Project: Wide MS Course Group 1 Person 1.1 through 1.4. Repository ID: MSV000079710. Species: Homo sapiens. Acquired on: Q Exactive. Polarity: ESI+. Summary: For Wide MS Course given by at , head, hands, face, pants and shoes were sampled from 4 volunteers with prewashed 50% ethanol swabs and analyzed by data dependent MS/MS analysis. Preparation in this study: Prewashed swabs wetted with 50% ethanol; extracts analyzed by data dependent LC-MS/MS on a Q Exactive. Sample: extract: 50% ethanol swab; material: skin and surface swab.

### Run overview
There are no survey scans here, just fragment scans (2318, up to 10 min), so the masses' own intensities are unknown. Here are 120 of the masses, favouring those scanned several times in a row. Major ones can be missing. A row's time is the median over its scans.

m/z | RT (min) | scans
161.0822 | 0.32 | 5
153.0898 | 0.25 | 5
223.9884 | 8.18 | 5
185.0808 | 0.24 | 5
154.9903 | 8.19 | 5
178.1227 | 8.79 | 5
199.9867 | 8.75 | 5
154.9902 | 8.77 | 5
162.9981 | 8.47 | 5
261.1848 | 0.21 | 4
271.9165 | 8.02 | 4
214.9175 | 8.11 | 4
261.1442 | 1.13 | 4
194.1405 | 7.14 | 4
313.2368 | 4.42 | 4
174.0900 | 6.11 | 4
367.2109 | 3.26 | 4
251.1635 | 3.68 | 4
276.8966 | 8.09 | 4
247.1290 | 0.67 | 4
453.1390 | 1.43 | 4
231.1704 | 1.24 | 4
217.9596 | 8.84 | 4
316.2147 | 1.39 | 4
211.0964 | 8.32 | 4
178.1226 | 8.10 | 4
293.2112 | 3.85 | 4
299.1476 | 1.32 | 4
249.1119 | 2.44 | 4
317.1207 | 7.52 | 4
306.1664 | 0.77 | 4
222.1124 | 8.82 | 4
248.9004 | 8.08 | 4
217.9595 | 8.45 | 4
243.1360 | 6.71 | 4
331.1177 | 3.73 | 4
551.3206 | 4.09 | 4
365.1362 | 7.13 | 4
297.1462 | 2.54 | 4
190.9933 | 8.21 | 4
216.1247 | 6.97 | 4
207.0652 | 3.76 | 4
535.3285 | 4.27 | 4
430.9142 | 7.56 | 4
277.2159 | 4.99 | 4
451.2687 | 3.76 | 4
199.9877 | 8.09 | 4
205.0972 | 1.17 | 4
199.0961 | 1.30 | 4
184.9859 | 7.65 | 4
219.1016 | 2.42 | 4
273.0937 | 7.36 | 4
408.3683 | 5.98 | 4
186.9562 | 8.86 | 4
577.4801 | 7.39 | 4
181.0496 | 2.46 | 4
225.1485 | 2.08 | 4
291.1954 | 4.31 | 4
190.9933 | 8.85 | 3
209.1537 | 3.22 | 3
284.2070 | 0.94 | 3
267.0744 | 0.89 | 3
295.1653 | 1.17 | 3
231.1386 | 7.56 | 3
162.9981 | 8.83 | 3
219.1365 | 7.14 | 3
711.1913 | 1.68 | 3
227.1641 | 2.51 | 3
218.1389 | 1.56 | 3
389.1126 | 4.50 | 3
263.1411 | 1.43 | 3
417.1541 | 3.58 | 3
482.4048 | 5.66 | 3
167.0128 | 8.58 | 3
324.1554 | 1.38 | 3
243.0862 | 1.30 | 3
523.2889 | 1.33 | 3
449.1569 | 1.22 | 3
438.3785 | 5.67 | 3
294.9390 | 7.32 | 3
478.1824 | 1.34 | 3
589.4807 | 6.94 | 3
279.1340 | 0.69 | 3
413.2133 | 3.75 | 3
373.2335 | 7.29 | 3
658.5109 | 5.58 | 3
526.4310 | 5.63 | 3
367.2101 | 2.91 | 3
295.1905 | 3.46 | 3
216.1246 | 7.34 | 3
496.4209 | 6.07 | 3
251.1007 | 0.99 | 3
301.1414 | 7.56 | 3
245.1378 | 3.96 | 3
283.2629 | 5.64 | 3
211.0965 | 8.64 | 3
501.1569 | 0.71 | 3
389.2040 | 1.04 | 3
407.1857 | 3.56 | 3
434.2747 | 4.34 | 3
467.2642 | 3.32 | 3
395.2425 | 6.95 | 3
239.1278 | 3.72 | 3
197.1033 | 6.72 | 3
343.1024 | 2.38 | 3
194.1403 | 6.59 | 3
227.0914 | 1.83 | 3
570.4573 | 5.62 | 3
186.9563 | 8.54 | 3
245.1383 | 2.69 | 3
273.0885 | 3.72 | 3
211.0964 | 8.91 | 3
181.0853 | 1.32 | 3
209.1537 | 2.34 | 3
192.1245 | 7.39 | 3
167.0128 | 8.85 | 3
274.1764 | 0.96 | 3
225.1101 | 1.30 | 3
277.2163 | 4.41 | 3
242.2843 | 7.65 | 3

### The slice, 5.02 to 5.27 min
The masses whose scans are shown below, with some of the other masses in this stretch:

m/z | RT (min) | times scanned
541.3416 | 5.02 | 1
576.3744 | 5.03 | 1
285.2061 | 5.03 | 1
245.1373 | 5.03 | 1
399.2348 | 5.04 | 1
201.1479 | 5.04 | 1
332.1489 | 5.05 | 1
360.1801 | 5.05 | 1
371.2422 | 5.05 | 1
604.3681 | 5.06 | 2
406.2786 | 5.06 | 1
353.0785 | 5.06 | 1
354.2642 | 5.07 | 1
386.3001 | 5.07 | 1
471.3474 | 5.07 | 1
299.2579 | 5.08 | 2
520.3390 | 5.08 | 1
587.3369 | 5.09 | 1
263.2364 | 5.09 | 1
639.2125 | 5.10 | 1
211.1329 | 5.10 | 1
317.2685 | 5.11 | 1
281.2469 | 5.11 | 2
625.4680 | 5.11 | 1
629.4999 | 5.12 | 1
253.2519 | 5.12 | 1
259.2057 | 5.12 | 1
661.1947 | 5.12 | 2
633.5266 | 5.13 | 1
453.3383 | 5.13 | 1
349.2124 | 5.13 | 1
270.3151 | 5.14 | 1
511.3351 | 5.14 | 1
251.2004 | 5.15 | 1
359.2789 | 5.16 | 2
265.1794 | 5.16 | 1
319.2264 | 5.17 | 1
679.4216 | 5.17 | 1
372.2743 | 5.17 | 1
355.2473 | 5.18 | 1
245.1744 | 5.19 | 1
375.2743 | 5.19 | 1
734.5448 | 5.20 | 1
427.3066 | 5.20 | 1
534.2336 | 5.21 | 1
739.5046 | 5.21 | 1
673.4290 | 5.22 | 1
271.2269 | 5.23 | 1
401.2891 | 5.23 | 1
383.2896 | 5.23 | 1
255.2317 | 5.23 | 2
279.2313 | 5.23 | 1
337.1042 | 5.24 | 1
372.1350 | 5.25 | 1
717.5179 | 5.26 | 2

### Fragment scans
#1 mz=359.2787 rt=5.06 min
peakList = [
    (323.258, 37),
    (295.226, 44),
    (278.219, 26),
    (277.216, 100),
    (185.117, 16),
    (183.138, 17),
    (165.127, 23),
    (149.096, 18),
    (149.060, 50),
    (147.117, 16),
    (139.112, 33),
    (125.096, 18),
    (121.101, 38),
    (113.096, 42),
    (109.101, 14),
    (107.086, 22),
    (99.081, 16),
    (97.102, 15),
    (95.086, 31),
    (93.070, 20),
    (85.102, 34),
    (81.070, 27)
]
A weak lead: FA 18:1;O3 ethyl ester, C20H38O5, [M+H]+. Estimated probability 0.51.
Peak assignments:
  323.258 = C20H35O3+ loss of 2 H2O
  295.226 = C18H31O3+
  277.216 = C18H29O2+
  185.117 = C10H17O3+
  183.138 = C11H19O2+
  165.127 = C11H17O+
  149.096 = C10H13O+
  149.060 = C9H9O2+
  147.117 = C11H15+
  139.112 = C9H15O+
  125.096 = C8H13O+
  121.101 = C9H13+
  113.096 = C7H13O+
  109.101 = C8H13+
  107.086 = C8H11+
  99.081 = C6H11O+
  97.102 = C7H13+
  95.086 = C7H11+
  93.070 = C7H9+
  85.102 = C6H13+
  81.070 = C6H9+

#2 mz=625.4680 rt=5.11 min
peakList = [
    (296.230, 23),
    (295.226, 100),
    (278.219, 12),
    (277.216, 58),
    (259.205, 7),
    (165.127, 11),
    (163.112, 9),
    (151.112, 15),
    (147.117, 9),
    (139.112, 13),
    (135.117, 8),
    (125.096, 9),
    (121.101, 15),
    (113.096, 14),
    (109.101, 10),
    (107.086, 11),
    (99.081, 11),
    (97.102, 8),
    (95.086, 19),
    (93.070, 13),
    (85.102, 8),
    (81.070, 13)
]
Ion formula probably C36H65O8+. Another ion of the same compound would help confirm this. Estimated probability 0.50.
Peak assignments:
  295.226 = C18H31O3+
  277.216 = C18H29O2+
  259.205 = C18H27O+
  165.127 = C11H17O+
  163.112 = C11H15O+
  151.112 = C10H15O+
  147.117 = C11H15+
  139.112 = C9H15O+
  135.117 = C10H15+
  125.096 = C8H13O+
  121.101 = C9H13+
  113.096 = C7H13O+
  109.101 = C8H13+
  107.086 = C8H11+
  99.081 = C6H11O+
  97.102 = C7H13+
  95.086 = C7H11+
  93.070 = C7H9+
  85.102 = C6H13+
  81.070 = C6H9+

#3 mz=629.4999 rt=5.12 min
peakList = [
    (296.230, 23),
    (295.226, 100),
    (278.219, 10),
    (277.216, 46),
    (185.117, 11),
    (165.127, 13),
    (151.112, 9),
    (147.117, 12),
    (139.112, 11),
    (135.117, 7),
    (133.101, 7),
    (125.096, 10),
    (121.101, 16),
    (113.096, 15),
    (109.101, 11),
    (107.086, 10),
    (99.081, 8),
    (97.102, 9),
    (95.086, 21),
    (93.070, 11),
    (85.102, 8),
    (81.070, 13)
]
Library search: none. Ranked ion formulas (unconfirmed): C36H69O8+, score 0.70; C37H65N4O4+, score 0.19. The first would be C36H68O8 as [M+H]+. If C36H69O8+: assigned ions: 295.226 C18H31O3+, 277.216 C18H29O2+, 185.117 C10H17O3+, 165.127 C11H17O+, 151.112 C10H15O+, 147.117 C11H15+, 139.112 C9H15O+, 135.117 C10H15+, 133.101 C10H13+, 125.096 C8H13O+, 121.101 C9H13+, 113.096 C7H13O+, 109.101 C8H13+, 107.086 C8H11+, 99.081 C6H11O+, 97.102 C7H13+, 95.086 C7H11+, 93.070 C7H9+, 85.102 C6H13+, 81.070 C6H9+.

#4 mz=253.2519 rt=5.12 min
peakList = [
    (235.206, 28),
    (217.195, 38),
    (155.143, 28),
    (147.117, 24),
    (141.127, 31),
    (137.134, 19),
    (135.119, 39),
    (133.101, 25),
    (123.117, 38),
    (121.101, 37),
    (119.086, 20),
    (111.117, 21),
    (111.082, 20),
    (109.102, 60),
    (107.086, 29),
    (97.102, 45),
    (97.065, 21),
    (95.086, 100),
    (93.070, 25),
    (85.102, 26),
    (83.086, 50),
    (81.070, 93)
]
The ion is C17H33O+. Estimated probability 1.00.
Ranked candidates:
  Methyl hexadecanoate, CCCCCCCCCCCCCCCC(=O)OC as [M+H-H2O]+ 0.06
  FA 17:0, CCCCCCCCCCCCCCCCC(=O)O as [M+H-H2O]+ 0.06
  heptadec-10-en-2-one, CCCCCCC=CCCCCCCCC(C)=O as [M+H]+ 0.05
  4-hydroxyheptadecan-6-one, CCCCCCCCCCCC(=O)CC(O)CCC as [M+H-H2O]+ 0.04
  none of these 0.79
Peak assignments:
  155.143 = C10H19O+ loss of C7H14
  141.127 = C9H17O+
  123.117 = C9H15+
  121.101 = C9H13+
  111.117 = C8H15+
  109.102 = C8H13+
  107.086 = C8H11+
  97.102 = C7H13+
  97.065 = C6H9O+
  95.086 = C7H11+
  93.070 = C7H9+
  85.102 = C6H13+
  83.086 = C6H11+
  81.070 = C6H9+

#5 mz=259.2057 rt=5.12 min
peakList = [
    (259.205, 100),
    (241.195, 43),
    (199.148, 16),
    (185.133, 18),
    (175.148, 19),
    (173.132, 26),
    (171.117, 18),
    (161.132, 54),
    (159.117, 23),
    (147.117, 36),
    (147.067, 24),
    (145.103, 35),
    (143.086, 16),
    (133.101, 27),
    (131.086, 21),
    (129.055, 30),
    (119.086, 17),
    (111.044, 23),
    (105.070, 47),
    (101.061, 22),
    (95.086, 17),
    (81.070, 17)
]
The ion is C18H27O+. Estimated probability 1.00. Class: Fatty Acyls.
Peak assignments:
  259.205 = C18H27O+ (precursor)
  241.195 = C18H25+ loss of H2O
  199.148 = C15H19+ loss of C3H8O
  185.133 = C14H17+ loss of C4H10O
  175.148 = C13H19+ loss of C5H8O
  173.132 = C13H17+ loss of C5H10O
  171.117 = C13H15+ loss of C5H12O
  161.132 = C12H17+ loss of C6H10O
  159.117 = C12H15+
  147.117 = C11H15+
  143.086 = C11H11+
  133.101 = C10H13+
  131.086 = C10H11+
  119.086 = C9H11+
  105.070 = C8H9+
  95.086 = C7H11+
  81.070 = C6H9+

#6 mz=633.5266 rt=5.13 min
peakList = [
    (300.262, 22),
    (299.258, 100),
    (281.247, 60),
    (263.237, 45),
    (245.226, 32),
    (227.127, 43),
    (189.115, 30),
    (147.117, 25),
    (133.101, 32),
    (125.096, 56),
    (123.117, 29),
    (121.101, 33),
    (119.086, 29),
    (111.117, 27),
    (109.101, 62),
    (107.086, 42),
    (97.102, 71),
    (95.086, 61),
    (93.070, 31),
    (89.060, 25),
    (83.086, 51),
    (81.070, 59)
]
The ion is C36H73O8+. Estimated probability 0.90.
Peak assignments:
  299.258 = C18H35O3+
  281.247 = C18H33O2+
  263.237 = C18H31O+
  245.226 = C18H29+
  227.127 = C12H19O4+
  147.117 = C11H15+
  133.101 = C10H13+
  125.096 = C8H13O+
  123.117 = C9H15+
  121.101 = C9H13+
  119.086 = C9H11+
  111.117 = C8H15+
  109.101 = C8H13+
  107.086 = C8H11+
  97.102 = C7H13+
  95.086 = C7H11+
  93.070 = C7H9+
  83.086 = C6H11+
  81.070 = C6H9+

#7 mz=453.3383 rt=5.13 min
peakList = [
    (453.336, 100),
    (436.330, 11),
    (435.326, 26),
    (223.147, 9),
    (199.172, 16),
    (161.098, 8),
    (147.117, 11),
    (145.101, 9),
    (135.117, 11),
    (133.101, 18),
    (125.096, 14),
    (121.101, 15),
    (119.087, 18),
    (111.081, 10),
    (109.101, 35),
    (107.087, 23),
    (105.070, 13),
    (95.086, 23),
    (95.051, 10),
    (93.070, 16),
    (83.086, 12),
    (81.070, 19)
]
The ion is C30H45O3+. Estimated probability 1.00.
Peak assignments:
  453.336 = C30H45O3+ (precursor)
  435.326 = C30H43O2+ loss of H2O
  223.147 = C17H19+
  147.117 = C11H15+
  145.101 = C11H13+
  135.117 = C10H15+
  133.101 = C10H13+
  125.096 = C8H13O+
  121.101 = C9H13+
  111.081 = C7H11O+
  109.101 = C8H13+
  105.070 = C8H9+
  95.086 = C7H11+
  93.070 = C7H9+
  83.086 = C6H11+
  81.070 = C6H9+

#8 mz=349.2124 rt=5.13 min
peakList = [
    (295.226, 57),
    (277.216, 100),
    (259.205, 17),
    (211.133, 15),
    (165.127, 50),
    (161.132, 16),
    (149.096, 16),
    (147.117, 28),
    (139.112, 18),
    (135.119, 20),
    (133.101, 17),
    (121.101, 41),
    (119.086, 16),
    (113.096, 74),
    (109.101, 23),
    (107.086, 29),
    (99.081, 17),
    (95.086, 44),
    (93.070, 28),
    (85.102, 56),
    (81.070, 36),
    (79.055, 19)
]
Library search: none. No confident formula. Fragments with one fitting formula: 161.132 C12H17+, 147.117 C11H15+, 133.101 C10H13+, 121.101 C9H13+, 119.086 C9H11+, 113.096 C7H13O+, 109.101 C8H13+, 107.086 C8H11+, 99.081 C6H11O+, 95.086 C7H11+, 93.070 C7H9+, 85.102 C6H13+, 81.070 C6H9+, 79.055 C6H7+.

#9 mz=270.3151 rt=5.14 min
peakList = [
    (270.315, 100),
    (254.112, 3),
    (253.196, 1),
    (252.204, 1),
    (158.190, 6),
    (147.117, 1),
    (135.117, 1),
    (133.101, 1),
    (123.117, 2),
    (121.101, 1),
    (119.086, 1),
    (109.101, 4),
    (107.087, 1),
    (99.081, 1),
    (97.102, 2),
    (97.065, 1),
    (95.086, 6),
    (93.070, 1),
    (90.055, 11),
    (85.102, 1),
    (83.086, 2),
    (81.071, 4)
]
Ion formula probably C18H40N+. The call may need more than this one scan.

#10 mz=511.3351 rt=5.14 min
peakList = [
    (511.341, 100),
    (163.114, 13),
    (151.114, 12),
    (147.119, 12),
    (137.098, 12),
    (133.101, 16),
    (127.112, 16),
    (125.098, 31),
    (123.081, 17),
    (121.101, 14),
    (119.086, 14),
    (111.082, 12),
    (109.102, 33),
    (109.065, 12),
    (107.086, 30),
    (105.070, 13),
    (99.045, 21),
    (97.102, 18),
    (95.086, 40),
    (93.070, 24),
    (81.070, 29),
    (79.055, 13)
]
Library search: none. No confident formula. Fragments with one fitting formula: 133.101 C10H13+, 127.112 C8H15O+, 123.081 C8H11O+, 121.101 C9H13+, 119.086 C9H11+, 109.102 C8H13+, 109.065 C7H9O+, 107.086 C8H11+, 105.070 C8H9+, 99.045 C5H7O2+, 97.102 C7H13+, 95.086 C7H11+, 93.070 C7H9+, 81.070 C6H9+, 79.055 C6H7+.

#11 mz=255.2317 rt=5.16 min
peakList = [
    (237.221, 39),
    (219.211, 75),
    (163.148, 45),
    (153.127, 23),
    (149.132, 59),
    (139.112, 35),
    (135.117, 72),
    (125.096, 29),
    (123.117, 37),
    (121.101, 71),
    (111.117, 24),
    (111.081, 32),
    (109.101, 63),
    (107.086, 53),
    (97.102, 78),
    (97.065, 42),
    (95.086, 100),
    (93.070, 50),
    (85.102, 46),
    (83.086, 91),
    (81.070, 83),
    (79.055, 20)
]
The ion is C16H31O2+. Estimated probability 1.00. Class: Fatty Acyls.
Peak assignments:
  237.221 = C16H29O+ loss of H2O
  219.211 = C16H27+ loss of 2 H2O
  153.127 = C10H17O+
  139.112 = C9H15O+
  135.117 = C10H15+
  125.096 = C8H13O+
  123.117 = C9H15+
  121.101 = C9H13+
  111.117 = C8H15+
  111.081 = C7H11O+
  109.101 = C8H13+
  107.086 = C8H11+
  97.102 = C7H13+
  97.065 = C6H9O+
  95.086 = C7H11+
  93.070 = C7H9+
  85.102 = C6H13+
  83.086 = C6H11+
  81.070 = C6H9+
  79.055 = C6H7+

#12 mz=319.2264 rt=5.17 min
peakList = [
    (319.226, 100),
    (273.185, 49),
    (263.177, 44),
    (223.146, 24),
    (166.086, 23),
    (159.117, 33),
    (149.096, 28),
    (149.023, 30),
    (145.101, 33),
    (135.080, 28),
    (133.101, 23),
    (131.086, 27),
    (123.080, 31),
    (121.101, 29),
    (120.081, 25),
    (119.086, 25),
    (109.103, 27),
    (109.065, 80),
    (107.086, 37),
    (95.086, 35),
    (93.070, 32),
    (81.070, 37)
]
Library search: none. No confident formula. Mass differences fit C2H6O to 273.185. Fragments with one fitting formula: 159.117 C12H15+, 145.101 C11H13+, 133.101 C10H13+, 131.086 C10H11+, 123.080 C8H11O+, 121.101 C9H13+, 119.086 C9H11+, 109.065 C7H9O+, 107.086 C8H11+, 95.086 C7H11+, 93.070 C7H9+, 81.070 C6H9+.

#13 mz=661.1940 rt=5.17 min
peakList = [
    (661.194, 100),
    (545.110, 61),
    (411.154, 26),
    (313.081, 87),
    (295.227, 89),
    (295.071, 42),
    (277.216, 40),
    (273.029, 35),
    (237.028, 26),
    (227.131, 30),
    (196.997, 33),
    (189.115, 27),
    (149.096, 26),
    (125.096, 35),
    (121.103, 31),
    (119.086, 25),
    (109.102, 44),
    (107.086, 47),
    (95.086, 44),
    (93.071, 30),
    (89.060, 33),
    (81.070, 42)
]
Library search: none. No confident formula. Fragments with one fitting formula: 125.096 C8H13O+, 119.086 C9H11+, 109.102 C8H13+, 107.086 C8H11+, 95.086 C7H11+, 89.060 C4H9O2+, 81.070 C6H9+.

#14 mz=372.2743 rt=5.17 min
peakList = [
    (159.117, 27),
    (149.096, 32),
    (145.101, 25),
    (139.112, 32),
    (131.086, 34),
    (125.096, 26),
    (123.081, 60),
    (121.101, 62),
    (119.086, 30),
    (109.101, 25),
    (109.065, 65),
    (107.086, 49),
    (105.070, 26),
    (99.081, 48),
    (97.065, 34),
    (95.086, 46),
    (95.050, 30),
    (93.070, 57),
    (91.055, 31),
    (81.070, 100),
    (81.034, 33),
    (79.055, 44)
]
C20H38NO5+; most likely C20H34O5 as [M+NH4]+. No structure assigned. Estimated probability 0.86.
Ranked candidates for C20H34O5 [M+NH4]+:
  CCOC(=O)CCCCCCCC1OC1CC1OC1CC1OC1CC 0.19
  none of these 0.81
Peak assignments:
  159.117 = C12H15+
  149.096 = C10H13O+
  145.101 = C11H13+
  139.112 = C9H15O+
  131.086 = C10H11+
  125.096 = C8H13O+
  123.081 = C8H11O+
  121.101 = C9H13+
  119.086 = C9H11+
  109.101 = C8H13+
  109.065 = C7H9O+
  107.086 = C8H11+
  105.070 = C8H9+
  99.081 = C6H11O+
  97.065 = C6H9O+
  95.086 = C7H11+
  95.050 = C6H7O+
  93.070 = C7H9+
  91.055 = C7H7+
  81.070 = C6H9+
  81.034 = C5H5O+
  79.055 = C6H7+

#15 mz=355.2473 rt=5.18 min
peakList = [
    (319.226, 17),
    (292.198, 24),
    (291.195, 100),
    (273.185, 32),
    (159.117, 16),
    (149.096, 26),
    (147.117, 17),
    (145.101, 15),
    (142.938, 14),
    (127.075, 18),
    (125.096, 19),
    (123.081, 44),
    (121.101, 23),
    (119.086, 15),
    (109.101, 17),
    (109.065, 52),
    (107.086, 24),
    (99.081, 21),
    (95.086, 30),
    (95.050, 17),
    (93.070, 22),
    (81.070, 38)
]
Elutes with scan 14, and the two masses fit one molecule, C20H34O5, as [M+NH4]+ there and [M+H]+ here. So this ion is probably C20H35O5+.
Peak assignments:
  319.226 = C20H31O3+ loss of 2 H2O
  291.195 = C18H27O3+
  273.185 = C18H25O2+
  159.117 = C12H15+
  149.096 = C10H13O+
  147.117 = C11H15+
  145.101 = C11H13+
  127.075 = C7H11O2+
  125.096 = C8H13O+
  123.081 = C8H11O+
  121.101 = C9H13+
  119.086 = C9H11+
  109.101 = C8H13+
  109.065 = C7H9O+
  107.086 = C8H11+
  99.081 = C6H11O+
  95.086 = C7H11+
  95.050 = C6H7O+
  93.070 = C7H9+
  81.070 = C6H9+

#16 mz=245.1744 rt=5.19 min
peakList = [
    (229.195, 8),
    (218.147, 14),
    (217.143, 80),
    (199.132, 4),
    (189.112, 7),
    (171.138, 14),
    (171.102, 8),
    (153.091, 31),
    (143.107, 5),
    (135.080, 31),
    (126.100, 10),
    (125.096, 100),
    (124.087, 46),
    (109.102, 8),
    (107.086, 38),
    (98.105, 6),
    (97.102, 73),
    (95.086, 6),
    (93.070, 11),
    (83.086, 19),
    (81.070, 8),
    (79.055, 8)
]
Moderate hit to Diethyl azelate, CCOC(=O)CCCCCCCC(=O)OCC; C13H24O4 as [M+H]+. The formula is firmer than the structure. (Lipids and lipid-like molecules / Fatty Acyls).
Peak assignments:
  217.143 = C11H21O4+ loss of C2H4
  199.132 = C11H19O3+ loss of C2H6O
  171.138 = C10H19O2+ loss of C3H6O2
  171.102 = C9H15O3+ loss of C4H10O
  143.107 = C8H15O2+
  125.096 = C8H13O+
  109.102 = C8H13+
  107.086 = C8H11+
  97.102 = C7H13+
  95.086 = C7H11+
  93.070 = C7H9+
  83.086 = C6H11+
  81.070 = C6H9+

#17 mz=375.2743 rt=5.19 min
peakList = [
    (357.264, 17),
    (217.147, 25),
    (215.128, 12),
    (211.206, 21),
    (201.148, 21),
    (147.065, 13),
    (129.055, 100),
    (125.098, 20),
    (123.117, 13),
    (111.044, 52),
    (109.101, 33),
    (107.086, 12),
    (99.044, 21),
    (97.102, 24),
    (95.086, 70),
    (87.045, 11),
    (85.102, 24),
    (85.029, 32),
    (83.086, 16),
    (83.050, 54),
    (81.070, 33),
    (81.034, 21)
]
C20H39O6+; most likely C20H38O6 as [M+H]+. No structure assigned. Estimated probability 0.80.
Ranked candidates for C20H38O6 [M+H]+:
  CCCCCCCCCCCCCC(=O)OCC(O)C1OCC(O)C1O 0.16
  CCCCCCCCCCCCCC(=O)OC(CO)C1OCC(O)C1O 0.06
  none of these 0.78
Peak assignments:
  357.264 = C20H37O5+ loss of H2O
  215.128 = C11H19O4+
  211.206 = C14H27O+
  201.148 = C11H21O3+
  147.065 = C6H11O4+
  129.055 = C6H9O3+
  123.117 = C9H15+
  111.044 = C6H7O2+
  109.101 = C8H13+
  107.086 = C8H11+
  99.044 = C5H7O2+
  97.102 = C7H13+
  95.086 = C7H11+
  87.045 = C4H7O2+
  85.102 = C6H13+
  85.029 = C4H5O2+
  83.086 = C6H11+
  83.050 = C5H7O+
  81.070 = C6H9+
  81.034 = C5H5O+

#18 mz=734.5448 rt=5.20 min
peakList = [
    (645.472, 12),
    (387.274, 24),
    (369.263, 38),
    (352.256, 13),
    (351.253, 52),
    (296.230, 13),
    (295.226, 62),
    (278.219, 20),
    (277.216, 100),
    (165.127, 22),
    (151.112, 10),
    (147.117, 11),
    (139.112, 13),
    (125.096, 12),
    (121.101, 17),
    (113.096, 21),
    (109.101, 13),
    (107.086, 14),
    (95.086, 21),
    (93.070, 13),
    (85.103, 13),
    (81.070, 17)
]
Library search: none. No confident formula. Fragments with one fitting formula: 147.117 C11H15+, 125.096 C8H13O+, 121.101 C9H13+, 113.096 C7H13O+, 109.101 C8H13+, 107.086 C8H11+, 95.086 C7H11+, 93.070 C7H9+, 81.070 C6H9+.

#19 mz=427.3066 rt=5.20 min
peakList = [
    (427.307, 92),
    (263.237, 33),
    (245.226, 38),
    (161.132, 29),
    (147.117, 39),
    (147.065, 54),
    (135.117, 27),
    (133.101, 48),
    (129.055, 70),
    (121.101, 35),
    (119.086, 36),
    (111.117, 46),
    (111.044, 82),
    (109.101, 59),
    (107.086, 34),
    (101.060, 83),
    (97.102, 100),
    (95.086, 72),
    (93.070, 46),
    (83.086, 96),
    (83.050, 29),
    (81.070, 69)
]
Ion formula probably C24H43O6+. Estimated probability 0.79.
Ranked candidates for C24H42O6 [M+H]+:
  12-(5-carboxypentanoyloxy)octadec-9-enoic acid, CCCCCCC(CC=CCCCCCCCC(=O)O)OC(=O)CCCCC(=O)O 0.10
  none of these 0.90
Peak assignments:
  427.307 = C24H43O6+ (precursor)
  263.237 = C18H31O+
  245.226 = C18H29+
  161.132 = C12H17+
  147.117 = C11H15+
  147.065 = C6H11O4+
  135.117 = C10H15+
  133.101 = C10H13+
  129.055 = C6H9O3+
  121.101 = C9H13+
  119.086 = C9H11+
  111.117 = C8H15+
  111.044 = C6H7O2+
  109.101 = C8H13+
  107.086 = C8H11+
  101.060 = C5H9O2+
  97.102 = C7H13+
  95.086 = C7H11+
  93.070 = C7H9+
  83.086 = C6H11+
  83.050 = C5H7O+
  81.070 = C6H9+

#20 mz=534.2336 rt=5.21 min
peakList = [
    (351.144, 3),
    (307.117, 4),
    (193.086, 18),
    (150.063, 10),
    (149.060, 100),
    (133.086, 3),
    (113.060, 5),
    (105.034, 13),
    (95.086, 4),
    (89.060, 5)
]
C27H36NO10+; most likely C27H32O10 as [M+NH4]+. No structure assigned. Estimated probability 0.90. Class: Benzene and substituted derivatives.
Ranked candidates for C27H32O10 [M+NH4]+:
  O=C(CCCC(=O)OCCOCCOC(=O)c1ccccc1)OCCOCCOC(=O)c1ccccc1 (in silico) 0.17
  CC(CC(=O)OCCOCCOC(=O)c1ccccc1)C(=O)OCCOCCOC(=O)c1ccccc1 (in silico) 0.03
  none of these 0.80
Peak assignments:
  193.086 = C11H13O3+
  149.060 = C9H9O2+
  113.060 = C6H9O2+
  105.034 = C7H5O+
  95.086 = C7H11+
  89.060 = C4H9O2+

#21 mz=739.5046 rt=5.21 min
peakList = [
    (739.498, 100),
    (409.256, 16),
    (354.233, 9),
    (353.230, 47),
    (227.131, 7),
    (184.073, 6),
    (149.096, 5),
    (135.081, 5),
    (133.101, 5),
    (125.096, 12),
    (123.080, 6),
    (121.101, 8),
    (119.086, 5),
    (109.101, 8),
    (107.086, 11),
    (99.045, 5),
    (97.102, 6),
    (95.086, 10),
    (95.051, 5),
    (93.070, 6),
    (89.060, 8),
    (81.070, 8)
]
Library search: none. No confident formula. Fragments with one fitting formula: 149.096 C10H13O+, 135.081 C9H11O+, 133.101 C10H13+, 125.096 C8H13O+, 121.101 C9H13+, 119.086 C9H11+, 109.101 C8H13+, 107.086 C8H11+, 99.045 C5H7O2+, 97.102 C7H13+, 95.086 C7H11+, 93.070 C7H9+, 89.060 C4H9O2+, 81.070 C6H9+.

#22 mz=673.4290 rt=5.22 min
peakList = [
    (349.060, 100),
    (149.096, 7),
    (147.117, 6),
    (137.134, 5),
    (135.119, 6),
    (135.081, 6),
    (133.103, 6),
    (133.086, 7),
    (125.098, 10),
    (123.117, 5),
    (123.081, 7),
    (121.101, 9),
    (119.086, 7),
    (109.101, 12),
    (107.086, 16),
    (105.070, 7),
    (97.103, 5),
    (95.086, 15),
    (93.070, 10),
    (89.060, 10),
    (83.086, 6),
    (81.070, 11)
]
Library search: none. No confident formula. Fragments with one fitting formula: 149.096 C10H13O+, 147.117 C11H15+, 135.081 C9H11O+, 133.086 C6H13O3+, 123.117 C9H15+, 123.081 C8H11O+, 121.101 C9H13+, 119.086 C9H11+, 109.101 C8H13+, 107.086 C8H11+, 105.070 C8H9+, 95.086 C7H11+, 93.070 C7H9+, 89.060 C4H9O2+, 83.086 C6H11+, 81.070 C6H9+.

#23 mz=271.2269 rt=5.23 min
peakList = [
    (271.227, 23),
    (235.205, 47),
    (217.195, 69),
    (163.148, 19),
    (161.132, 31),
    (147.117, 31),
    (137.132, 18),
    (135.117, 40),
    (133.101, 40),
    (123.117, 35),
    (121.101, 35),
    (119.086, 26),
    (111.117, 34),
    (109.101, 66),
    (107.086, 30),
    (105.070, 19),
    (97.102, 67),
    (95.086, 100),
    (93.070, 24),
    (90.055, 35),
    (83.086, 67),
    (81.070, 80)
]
C16H31O3+; most likely C16H30O3 as [M+H]+. No structure assigned. Estimated probability 0.93.
Peak assignments:
  271.227 = C16H31O3+ (precursor)
  235.205 = C16H27O+ loss of 2 H2O
  217.195 = C16H25+ loss of 3 H2O
  147.117 = C11H15+
  137.132 = C10H17+
  135.117 = C10H15+
  133.101 = C10H13+
  123.117 = C9H15+
  121.101 = C9H13+
  119.086 = C9H11+
  111.117 = C8H15+
  109.101 = C8H13+
  107.086 = C8H11+
  105.070 = C8H9+
  97.102 = C7H13+
  95.086 = C7H11+
  93.070 = C7H9+
  83.086 = C6H11+
  81.070 = C6H9+

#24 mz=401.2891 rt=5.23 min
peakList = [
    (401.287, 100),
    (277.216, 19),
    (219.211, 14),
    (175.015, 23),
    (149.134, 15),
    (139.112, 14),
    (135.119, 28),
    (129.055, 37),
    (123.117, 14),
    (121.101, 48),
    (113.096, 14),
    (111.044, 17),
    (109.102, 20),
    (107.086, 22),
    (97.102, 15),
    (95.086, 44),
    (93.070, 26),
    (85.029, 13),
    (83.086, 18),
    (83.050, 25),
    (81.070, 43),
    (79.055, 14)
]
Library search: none. Ranked ion formulas (unconfirmed): C22H41O6+, score 0.55. The first would be C22H40O6 as [M+H]+. If C22H41O6+: peaks explained: 219.211 C16H27+, 139.112 C9H15O+, 129.055 C6H9O3+, 123.117 C9H15+, 121.101 C9H13+, 113.096 C7H13O+, 111.044 C6H7O2+, 109.102 C8H13+, 107.086 C8H11+, 97.102 C7H13+, 95.086 C7H11+, 93.070 C7H9+, 85.029 C4H5O2+, 83.086 C6H11+, 83.050 C5H7O+, 81.070 C6H9+, 79.055 C6H7+.

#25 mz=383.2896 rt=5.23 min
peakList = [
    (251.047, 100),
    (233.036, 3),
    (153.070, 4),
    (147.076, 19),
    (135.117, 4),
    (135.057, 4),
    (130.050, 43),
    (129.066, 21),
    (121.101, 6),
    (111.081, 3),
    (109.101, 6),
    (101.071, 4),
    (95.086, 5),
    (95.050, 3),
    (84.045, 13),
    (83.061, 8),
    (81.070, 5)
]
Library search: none. No confident formula. Fragments with one fitting formula: 147.076 C5H11N2O3+, 130.050 C5H8NO3+, 129.066 C5H9N2O2+, 121.101 C9H13+, 109.101 C8H13+, 84.045 C4H6NO+, 83.061 C4H7N2+.

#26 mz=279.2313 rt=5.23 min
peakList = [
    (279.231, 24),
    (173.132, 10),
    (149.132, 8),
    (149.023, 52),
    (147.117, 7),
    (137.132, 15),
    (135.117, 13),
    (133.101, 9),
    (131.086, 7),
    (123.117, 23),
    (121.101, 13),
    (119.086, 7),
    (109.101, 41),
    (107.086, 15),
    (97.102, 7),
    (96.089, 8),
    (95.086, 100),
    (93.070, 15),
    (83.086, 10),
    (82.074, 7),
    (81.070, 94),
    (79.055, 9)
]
Likely the lipid FA 18:3 (C18H30O2, [M+H]+). Estimated probability 0.82.
Peak assignments:
  279.231 = C18H31O2+ (precursor)
  149.132 = C11H17+
  147.117 = C11H15+
  137.132 = C10H17+
  135.117 = C10H15+
  133.101 = C10H13+
  131.086 = C10H11+
  123.117 = C9H15+
  121.101 = C9H13+
  119.086 = C9H11+
  109.101 = C8H13+
  107.086 = C8H11+
  97.102 = C7H13+
  95.086 = C7H11+
  93.070 = C7H9+
  83.086 = C6H11+
  81.070 = C6H9+
  79.055 = C6H7+

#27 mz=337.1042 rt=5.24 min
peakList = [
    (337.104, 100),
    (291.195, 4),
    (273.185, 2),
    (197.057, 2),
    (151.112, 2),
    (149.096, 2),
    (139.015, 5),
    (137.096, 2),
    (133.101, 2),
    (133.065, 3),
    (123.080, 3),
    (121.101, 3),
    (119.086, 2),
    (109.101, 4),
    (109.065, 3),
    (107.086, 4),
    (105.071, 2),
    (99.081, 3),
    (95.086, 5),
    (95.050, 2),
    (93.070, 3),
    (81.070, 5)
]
Ion formula probably C18H18NaO5+. Estimated probability 0.84.
Peak assignments:
  337.104 = C18H18NaO5+ (precursor)
  197.057 = C11H10NaO2+
  151.112 = C10H15O+
  149.096 = C10H13O+
  137.096 = C9H13O+
  133.101 = C10H13+
  133.065 = C9H9O+
  123.080 = C8H11O+
  121.101 = C9H13+
  119.086 = C9H11+
  109.101 = C8H13+
  109.065 = C7H9O+
  107.086 = C8H11+
  99.081 = C6H11O+
  95.086 = C7H11+
  95.050 = C6H7O+
  93.070 = C7H9+
  81.070 = C6H9+

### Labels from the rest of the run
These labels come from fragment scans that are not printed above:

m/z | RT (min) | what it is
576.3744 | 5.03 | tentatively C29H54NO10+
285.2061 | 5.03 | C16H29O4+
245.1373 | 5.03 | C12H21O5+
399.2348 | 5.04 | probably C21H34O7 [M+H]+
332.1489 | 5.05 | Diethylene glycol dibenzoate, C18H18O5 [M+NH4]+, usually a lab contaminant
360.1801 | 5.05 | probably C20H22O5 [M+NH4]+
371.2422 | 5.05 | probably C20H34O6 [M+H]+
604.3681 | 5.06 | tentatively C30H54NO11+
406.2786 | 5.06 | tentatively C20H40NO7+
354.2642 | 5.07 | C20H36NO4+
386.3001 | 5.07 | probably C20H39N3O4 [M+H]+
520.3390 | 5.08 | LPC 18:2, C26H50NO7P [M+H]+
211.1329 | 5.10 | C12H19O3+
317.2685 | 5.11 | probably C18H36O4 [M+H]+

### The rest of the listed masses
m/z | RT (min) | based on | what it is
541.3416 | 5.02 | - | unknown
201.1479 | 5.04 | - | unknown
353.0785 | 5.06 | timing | probably [M+K]+ of the molecule that gives 332.1489 (Diethylene glycol dibenzoate), usually a lab contaminant
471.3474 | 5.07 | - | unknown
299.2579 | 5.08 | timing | probably [M+H-H2O]+ of the molecule that gives 317.2685 (C18H36O4)
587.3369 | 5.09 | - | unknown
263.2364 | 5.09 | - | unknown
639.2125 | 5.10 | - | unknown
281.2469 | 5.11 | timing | probably [M+H-2H2O]+ of the molecule that gives 317.2685 (C18H36O4)
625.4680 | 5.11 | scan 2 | tentatively C36H65O8+
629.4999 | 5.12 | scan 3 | unknown
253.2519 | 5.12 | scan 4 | C17H33O+
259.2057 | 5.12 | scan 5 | C18H27O+
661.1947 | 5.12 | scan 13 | unknown
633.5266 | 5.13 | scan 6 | C36H73O8+
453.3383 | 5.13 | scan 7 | C30H45O3+
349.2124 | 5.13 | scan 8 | unknown
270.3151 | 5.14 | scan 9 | tentatively C18H40N+
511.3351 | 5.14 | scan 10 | unknown
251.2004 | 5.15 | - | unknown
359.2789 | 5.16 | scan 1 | tentatively FA 18:1;O3 ethyl ester, C20H38O5 [M+H]+
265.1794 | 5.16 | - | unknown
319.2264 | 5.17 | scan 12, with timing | probably [M+H-2H2O]+ of the molecule that gives 355.2473 (C20H34O5)
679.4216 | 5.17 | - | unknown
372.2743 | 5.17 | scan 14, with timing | probably [M+NH4]+ of the molecule that gives 355.2473 (C20H34O5)
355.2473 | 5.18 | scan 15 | probably C20H34O5 [M+H]+
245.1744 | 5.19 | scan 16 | tentatively Diethyl azelate or an isomer, C13H24O4 [M+H]+, usually a lab contaminant
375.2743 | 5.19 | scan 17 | probably C20H38O6 [M+H]+
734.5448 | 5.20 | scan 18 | unknown
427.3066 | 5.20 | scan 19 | tentatively C24H43O6+
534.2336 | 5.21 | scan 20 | probably C27H32O10 [M+NH4]+
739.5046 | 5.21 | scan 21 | unknown
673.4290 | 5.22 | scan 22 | unknown
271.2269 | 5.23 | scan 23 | probably C16H30O3 [M+H]+
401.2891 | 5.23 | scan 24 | unknown
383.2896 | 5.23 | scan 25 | unknown
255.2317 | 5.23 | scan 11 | C16H31O2+
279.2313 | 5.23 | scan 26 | likely FA 18:3, C18H30O2 [M+H]+
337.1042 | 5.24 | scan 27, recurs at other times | tentatively C18H18NaO5+ (perhaps background, or a peak's tail)
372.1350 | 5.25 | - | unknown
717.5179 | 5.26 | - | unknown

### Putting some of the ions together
- At 5.05 min, 2 masses probably come from one molecule, Diethylene glycol dibenzoate (C18H18O5), usually a lab contaminant: 332.1489 [M+NH4]+ and 353.0785 [M+K]+.
- At 5.11 min, 3 masses probably come from one molecule, C18H36O4: 317.2685 [M+H]+, 299.2579 [M+H-H2O]+ and 281.2469 [M+H-2H2O]+.
- At 5.18 min, 3 masses probably come from one molecule, C20H34O5: 355.2473 [M+H]+, 372.2743 [M+NH4]+ and 319.2264 [M+H-2H2O]+.